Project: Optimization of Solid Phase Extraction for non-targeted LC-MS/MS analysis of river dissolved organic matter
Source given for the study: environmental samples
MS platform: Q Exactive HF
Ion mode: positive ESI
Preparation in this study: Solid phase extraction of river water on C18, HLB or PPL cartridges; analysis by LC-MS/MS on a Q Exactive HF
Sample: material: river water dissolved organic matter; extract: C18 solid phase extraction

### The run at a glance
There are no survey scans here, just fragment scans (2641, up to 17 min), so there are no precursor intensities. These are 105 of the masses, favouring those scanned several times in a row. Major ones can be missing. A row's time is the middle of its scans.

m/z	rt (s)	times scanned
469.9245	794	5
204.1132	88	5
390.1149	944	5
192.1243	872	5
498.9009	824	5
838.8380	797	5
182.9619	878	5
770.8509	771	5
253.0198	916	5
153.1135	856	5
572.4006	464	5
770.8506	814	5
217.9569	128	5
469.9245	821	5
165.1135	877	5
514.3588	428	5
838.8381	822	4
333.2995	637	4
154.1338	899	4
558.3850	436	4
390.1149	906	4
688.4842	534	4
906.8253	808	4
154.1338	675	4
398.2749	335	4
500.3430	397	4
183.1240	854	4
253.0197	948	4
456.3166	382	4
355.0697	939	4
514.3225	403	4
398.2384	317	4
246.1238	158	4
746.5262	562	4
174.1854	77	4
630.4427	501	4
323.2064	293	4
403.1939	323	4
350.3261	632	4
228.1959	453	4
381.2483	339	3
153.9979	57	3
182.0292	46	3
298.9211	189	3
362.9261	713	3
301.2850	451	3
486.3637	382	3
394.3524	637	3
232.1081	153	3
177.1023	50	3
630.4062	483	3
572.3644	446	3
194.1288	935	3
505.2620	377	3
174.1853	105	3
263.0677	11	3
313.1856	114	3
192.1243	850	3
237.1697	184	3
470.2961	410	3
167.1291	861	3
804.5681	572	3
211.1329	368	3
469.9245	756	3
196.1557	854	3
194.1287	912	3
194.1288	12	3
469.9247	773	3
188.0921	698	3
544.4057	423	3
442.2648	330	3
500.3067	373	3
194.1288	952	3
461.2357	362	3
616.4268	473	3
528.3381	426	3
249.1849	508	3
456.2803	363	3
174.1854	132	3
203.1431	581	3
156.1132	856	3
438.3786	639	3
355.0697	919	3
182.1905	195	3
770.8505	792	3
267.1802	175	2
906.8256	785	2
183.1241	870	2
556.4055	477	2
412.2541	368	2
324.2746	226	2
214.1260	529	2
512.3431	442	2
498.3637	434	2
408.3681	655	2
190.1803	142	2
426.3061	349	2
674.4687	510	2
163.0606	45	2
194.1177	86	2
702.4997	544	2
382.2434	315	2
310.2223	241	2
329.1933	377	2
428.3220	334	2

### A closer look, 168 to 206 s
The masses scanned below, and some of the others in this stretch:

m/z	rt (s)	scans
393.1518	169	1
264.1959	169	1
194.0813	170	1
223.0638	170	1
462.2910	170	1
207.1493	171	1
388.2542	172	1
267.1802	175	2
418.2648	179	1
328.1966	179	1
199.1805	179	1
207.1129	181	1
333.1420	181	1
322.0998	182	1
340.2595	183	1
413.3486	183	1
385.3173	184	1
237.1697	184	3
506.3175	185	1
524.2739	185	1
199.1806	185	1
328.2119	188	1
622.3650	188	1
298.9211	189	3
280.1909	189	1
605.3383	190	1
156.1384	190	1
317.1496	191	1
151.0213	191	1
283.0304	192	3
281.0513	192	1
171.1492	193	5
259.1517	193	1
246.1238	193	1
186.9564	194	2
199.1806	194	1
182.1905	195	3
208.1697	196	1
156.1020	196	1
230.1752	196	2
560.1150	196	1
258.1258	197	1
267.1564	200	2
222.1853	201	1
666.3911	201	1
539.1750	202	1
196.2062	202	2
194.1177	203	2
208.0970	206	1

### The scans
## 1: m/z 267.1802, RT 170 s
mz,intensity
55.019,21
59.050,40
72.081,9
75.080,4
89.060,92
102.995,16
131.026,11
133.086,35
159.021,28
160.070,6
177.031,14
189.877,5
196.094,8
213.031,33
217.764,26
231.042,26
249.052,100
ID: Likely formula C12H26O6 ([M+H]+, ion C12H27O6+). Much of the strong signal is not assigned to this ion.

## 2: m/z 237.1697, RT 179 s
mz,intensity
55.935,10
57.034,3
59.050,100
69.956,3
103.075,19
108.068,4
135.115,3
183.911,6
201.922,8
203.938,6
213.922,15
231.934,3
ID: Likely formula C11H24O5 ([M+H]+, ion C11H25O5+). Class: Organooxygen compounds. A better scan would help confirm this.
Structure candidates for C11H24O5 [M+H]+, most likely first:
  1-[1-[2-(2-methoxyethoxy)ethoxy]propan-2-yloxy]propan-2-ol, COCCOCCOCC(C)OCC(C)O, p=0.10
  COCCOCCOCC(C)OCCOC (in silico), p=0.05
  COCCOCCCOCCOCCOC (in silico), p=0.03
  2-[2-[2-(2-methoxyethoxy)ethoxy]propoxy]propan-1-ol, COCCOCCOC(C)COC(C)CO, p=0.03
  not listed, p=0.79
Annotated peaks:
  m/z 103.075 C5H11O2+
  m/z 59.050 C3H7O+

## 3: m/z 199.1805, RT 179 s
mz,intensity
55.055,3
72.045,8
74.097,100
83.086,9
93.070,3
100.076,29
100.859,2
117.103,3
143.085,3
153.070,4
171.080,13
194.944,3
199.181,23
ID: Likely formula C11H22N2O ([M+H]+, ion C11H23N2O+).
Structure candidates for C11H22N2O [M+H]+, most likely first:
  3-cyclohexyl-1,1-diethylurea, CCN(CC)C(=O)NC1CCCCC1, p=0.20
  not listed, p=0.80
Annotated peaks:
  m/z 199.181 precursor
  m/z 100.076 C5H10NO+ (loss of C6H13N)
  m/z 83.086 C6H11+
  m/z 74.097 C4H12N+
  m/z 72.045 C3H6NO+

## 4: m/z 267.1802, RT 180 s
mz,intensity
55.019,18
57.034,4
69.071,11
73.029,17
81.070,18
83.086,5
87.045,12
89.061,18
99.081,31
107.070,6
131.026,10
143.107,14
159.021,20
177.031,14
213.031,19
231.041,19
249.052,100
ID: Likely formula C12H26O6 ([M+H]+, ion C12H27O6+). Much of the strong signal is not assigned to this ion.

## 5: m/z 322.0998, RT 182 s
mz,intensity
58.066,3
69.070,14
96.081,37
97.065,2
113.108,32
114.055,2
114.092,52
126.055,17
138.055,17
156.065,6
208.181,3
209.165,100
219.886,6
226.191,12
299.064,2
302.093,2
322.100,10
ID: Fragments with one fitting formula: 156.065 C7H10NO3+, 138.055 C7H8NO2+, 126.055 C6H8NO2+, 114.092 C6H12NO+, 113.108 C6H13N2+, 96.081 C6H10N+. No formula scored well. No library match.

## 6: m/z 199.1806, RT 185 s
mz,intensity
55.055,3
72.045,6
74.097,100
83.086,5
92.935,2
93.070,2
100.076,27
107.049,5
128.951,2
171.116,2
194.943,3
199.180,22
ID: Likely formula C11H22N2O ([M+H]+, ion C11H23N2O+).
Structure candidates for C11H22N2O [M+H]+, most likely first:
  3-cyclohexyl-1,1-diethylurea, CCN(CC)C(=O)NC1CCCCC1, p=0.20
  not listed, p=0.80
Annotated peaks:
  m/z 199.180 precursor
  m/z 107.049 C7H7O+
  m/z 100.076 C5H10NO+ (loss of C6H13N)
  m/z 83.086 C6H11+
  m/z 74.097 C4H12N+
  m/z 72.045 C3H6NO+

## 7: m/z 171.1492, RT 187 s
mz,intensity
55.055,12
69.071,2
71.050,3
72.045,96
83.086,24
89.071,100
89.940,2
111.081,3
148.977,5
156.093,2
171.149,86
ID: Likely formula C9H18N2O ([M+H]+, ion C9H19N2O+).
Structure candidates for C9H18N2O [M+H]+, most likely first:
  3-Cyclohexyl-1,1-dimethylurea, CN(C)C(=O)NC1CCCCC1, p=0.24
  not listed, p=0.76
Annotated peaks:
  m/z 171.149 precursor
  m/z 89.071 C3H9N2O+ (loss of C6H10)
  m/z 83.086 C6H11+ (loss of C3H8N2O)
  m/z 72.045 C3H6NO+ (loss of C6H13N)
  m/z 55.055 C4H7+

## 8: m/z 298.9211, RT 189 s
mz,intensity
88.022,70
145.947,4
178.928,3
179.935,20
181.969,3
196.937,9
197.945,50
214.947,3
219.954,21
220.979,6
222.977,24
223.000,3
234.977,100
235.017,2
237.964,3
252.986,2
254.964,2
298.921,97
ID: Reads as inorganic or metal-containing ion.

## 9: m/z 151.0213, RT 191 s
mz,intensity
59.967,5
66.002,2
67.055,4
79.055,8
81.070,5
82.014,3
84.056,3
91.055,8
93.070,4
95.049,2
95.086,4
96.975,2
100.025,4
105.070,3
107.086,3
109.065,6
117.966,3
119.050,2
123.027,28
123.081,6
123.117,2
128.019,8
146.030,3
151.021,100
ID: Tentative composition C8H7OS+.

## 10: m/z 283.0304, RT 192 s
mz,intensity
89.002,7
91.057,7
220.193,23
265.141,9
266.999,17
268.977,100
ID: Reads as inorganic or metal-containing ion.

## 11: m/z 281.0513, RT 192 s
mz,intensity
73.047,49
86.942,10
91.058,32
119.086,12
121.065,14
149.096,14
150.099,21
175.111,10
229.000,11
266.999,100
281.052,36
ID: Reads as siloxane background ion.

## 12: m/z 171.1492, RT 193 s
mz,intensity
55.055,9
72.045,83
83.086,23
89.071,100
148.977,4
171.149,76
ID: Likely formula C9H18N2O ([M+H]+, ion C9H19N2O+).
Structure candidates for C9H18N2O [M+H]+, most likely first:
  3-Cyclohexyl-1,1-dimethylurea, CN(C)C(=O)NC1CCCCC1, p=0.24
  not listed, p=0.76
Annotated peaks:
  m/z 171.149 precursor
  m/z 89.071 C3H9N2O+ (loss of C6H10)
  m/z 83.086 C6H11+ (loss of C3H8N2O)
  m/z 72.045 C3H6NO+ (loss of C6H13N)
  m/z 55.055 C4H7+

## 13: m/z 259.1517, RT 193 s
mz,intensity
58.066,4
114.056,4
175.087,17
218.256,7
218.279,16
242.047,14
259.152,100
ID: Ion formula C11H24NaO5+; adduct and structure open. This ion alone may not settle the call.

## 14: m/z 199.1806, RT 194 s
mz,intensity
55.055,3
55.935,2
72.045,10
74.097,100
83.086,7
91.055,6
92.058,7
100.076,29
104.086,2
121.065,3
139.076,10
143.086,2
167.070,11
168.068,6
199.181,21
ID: Likely formula C11H22N2O ([M+H]+, ion C11H23N2O+).
Structure candidates for C11H22N2O [M+H]+, most likely first:
  3-cyclohexyl-1,1-diethylurea, CCN(CC)C(=O)NC1CCCCC1, p=0.20
  not listed, p=0.80
Annotated peaks:
  m/z 199.181 precursor
  m/z 100.076 C5H10NO+ (loss of C6H13N)
  m/z 91.055 C7H7+
  m/z 83.086 C6H11+
  m/z 74.097 C4H12N+
  m/z 72.045 C3H6NO+

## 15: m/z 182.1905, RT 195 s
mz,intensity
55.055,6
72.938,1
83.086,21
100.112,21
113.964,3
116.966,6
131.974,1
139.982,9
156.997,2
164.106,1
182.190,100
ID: Ion formula C12H24N+; adduct and structure open.
Annotated peaks:
  m/z 182.190 precursor
  m/z 100.112 C6H14N+ (loss of C6H10)
  m/z 83.086 C6H11+ (loss of C6H13N)
  m/z 55.055 C4H7+

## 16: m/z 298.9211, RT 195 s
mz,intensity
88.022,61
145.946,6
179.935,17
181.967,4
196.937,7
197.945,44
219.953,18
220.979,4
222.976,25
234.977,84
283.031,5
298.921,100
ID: Reads as inorganic or metal-containing ion.

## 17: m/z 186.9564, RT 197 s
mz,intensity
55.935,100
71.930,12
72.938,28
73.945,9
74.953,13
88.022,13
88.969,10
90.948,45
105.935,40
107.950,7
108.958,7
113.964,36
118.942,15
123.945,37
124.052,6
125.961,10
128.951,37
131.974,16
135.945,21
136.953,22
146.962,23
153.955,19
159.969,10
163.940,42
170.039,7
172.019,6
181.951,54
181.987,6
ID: Reads as inorganic or metal-containing ion.

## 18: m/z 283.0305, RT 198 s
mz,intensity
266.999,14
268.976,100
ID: Reads as inorganic or metal-containing ion.

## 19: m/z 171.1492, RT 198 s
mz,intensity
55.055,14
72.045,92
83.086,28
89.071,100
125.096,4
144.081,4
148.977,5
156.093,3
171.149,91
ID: Likely formula C9H18N2O ([M+H]+, ion C9H19N2O+).
Structure candidates for C9H18N2O [M+H]+, most likely first:
  3-Cyclohexyl-1,1-dimethylurea, CN(C)C(=O)NC1CCCCC1, p=0.24
  not listed, p=0.76
Annotated peaks:
  m/z 171.149 precursor
  m/z 125.096 C8H13O+ (loss of CH6N2)
  m/z 89.071 C3H9N2O+ (loss of C6H10)
  m/z 83.086 C6H11+ (loss of C3H8N2O)
  m/z 72.045 C3H6NO+ (loss of C6H13N)
  m/z 55.055 C4H7+

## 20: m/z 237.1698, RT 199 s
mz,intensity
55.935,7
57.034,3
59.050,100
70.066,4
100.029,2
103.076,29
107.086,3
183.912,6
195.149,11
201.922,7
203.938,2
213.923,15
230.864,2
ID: Likely formula C11H24O5 ([M+H]+, ion C11H25O5+). A better scan would help confirm this.
Structure candidates for C11H24O5 [M+H]+, most likely first:
  1-[1-[2-(2-methoxyethoxy)ethoxy]propan-2-yloxy]propan-2-ol, COCCOCCOCC(C)OCC(C)O, p=0.10
  COCCOCCOCC(C)OCCOC (in silico), p=0.05
  COCCOCCCOCCOCCOC (in silico), p=0.03
  2-[2-[2-(2-methoxyethoxy)ethoxy]propoxy]propan-1-ol, COCCOCCOC(C)COC(C)CO, p=0.03
  not listed, p=0.79
Annotated peaks:
  m/z 103.076 C5H11O2+
  m/z 59.050 C3H7O+

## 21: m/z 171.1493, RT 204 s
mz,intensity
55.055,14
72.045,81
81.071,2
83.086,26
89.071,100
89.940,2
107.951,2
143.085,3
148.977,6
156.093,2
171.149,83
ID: Likely formula C9H18N2O ([M+H]+, ion C9H19N2O+).
Structure candidates for C9H18N2O [M+H]+, most likely first:
  3-Cyclohexyl-1,1-dimethylurea, CN(C)C(=O)NC1CCCCC1, p=0.24
  not listed, p=0.76
Annotated peaks:
  m/z 171.149 precursor
  m/z 89.071 C3H9N2O+ (loss of C6H10)
  m/z 83.086 C6H11+ (loss of C3H8N2O)
  m/z 72.045 C3H6NO+ (loss of C6H13N)
  m/z 55.055 C4H7+

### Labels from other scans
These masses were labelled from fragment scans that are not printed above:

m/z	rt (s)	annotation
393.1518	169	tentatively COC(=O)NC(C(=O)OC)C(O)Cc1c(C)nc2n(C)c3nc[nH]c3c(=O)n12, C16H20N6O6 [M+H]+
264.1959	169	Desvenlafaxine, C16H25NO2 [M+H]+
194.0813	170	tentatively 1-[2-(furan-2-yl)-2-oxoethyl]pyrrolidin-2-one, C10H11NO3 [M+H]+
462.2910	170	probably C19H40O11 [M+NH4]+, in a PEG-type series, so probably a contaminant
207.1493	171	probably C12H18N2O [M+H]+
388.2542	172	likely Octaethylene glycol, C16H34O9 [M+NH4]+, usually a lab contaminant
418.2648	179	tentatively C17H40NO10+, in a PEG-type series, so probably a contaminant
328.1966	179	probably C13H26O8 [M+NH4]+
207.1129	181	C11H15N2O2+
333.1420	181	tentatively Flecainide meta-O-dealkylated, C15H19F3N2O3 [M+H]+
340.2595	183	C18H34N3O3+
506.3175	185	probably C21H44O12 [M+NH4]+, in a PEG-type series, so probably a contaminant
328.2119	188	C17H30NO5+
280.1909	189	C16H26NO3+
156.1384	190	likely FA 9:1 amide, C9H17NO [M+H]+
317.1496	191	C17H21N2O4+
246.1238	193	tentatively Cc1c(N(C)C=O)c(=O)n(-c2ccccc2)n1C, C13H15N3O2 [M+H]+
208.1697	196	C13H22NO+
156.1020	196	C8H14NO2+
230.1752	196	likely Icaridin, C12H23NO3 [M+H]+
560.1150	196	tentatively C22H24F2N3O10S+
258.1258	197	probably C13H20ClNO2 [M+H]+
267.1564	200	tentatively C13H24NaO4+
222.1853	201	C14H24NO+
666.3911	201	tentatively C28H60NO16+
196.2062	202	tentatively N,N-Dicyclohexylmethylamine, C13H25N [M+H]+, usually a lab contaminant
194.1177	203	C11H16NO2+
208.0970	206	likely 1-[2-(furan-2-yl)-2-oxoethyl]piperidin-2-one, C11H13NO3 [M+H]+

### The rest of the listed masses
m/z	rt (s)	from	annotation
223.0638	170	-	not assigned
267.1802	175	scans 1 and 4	probably C12H26O6 [M+H]+ (the spectrum may be mixed)
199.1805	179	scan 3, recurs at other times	probably C11H22N2O [M+H]+ (perhaps background, or a peak's tail)
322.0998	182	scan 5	not assigned
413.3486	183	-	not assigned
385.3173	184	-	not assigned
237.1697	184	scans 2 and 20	probably C11H24O5 [M+H]+
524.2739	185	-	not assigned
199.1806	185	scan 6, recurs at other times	probably C11H22N2O [M+H]+ (perhaps background, or a peak's tail)
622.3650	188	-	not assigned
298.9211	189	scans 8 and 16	probably an inorganic or metal-containing ion
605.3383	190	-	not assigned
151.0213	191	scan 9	tentatively C8H7OS+
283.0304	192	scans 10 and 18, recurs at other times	probably an inorganic or metal-containing ion (perhaps background, or a peak's tail)
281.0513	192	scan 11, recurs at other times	probably a siloxane background ion (perhaps background, or a peak's tail)
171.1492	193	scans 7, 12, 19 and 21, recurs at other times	probably C9H18N2O [M+H]+ (perhaps background, or a peak's tail)
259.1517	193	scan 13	probably C11H24NaO5+
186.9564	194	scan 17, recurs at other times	probably an inorganic or metal-containing ion (perhaps background, or a peak's tail)
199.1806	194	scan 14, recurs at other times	probably C11H22N2O [M+H]+ (perhaps background, or a peak's tail)
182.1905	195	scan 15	C12H24N+
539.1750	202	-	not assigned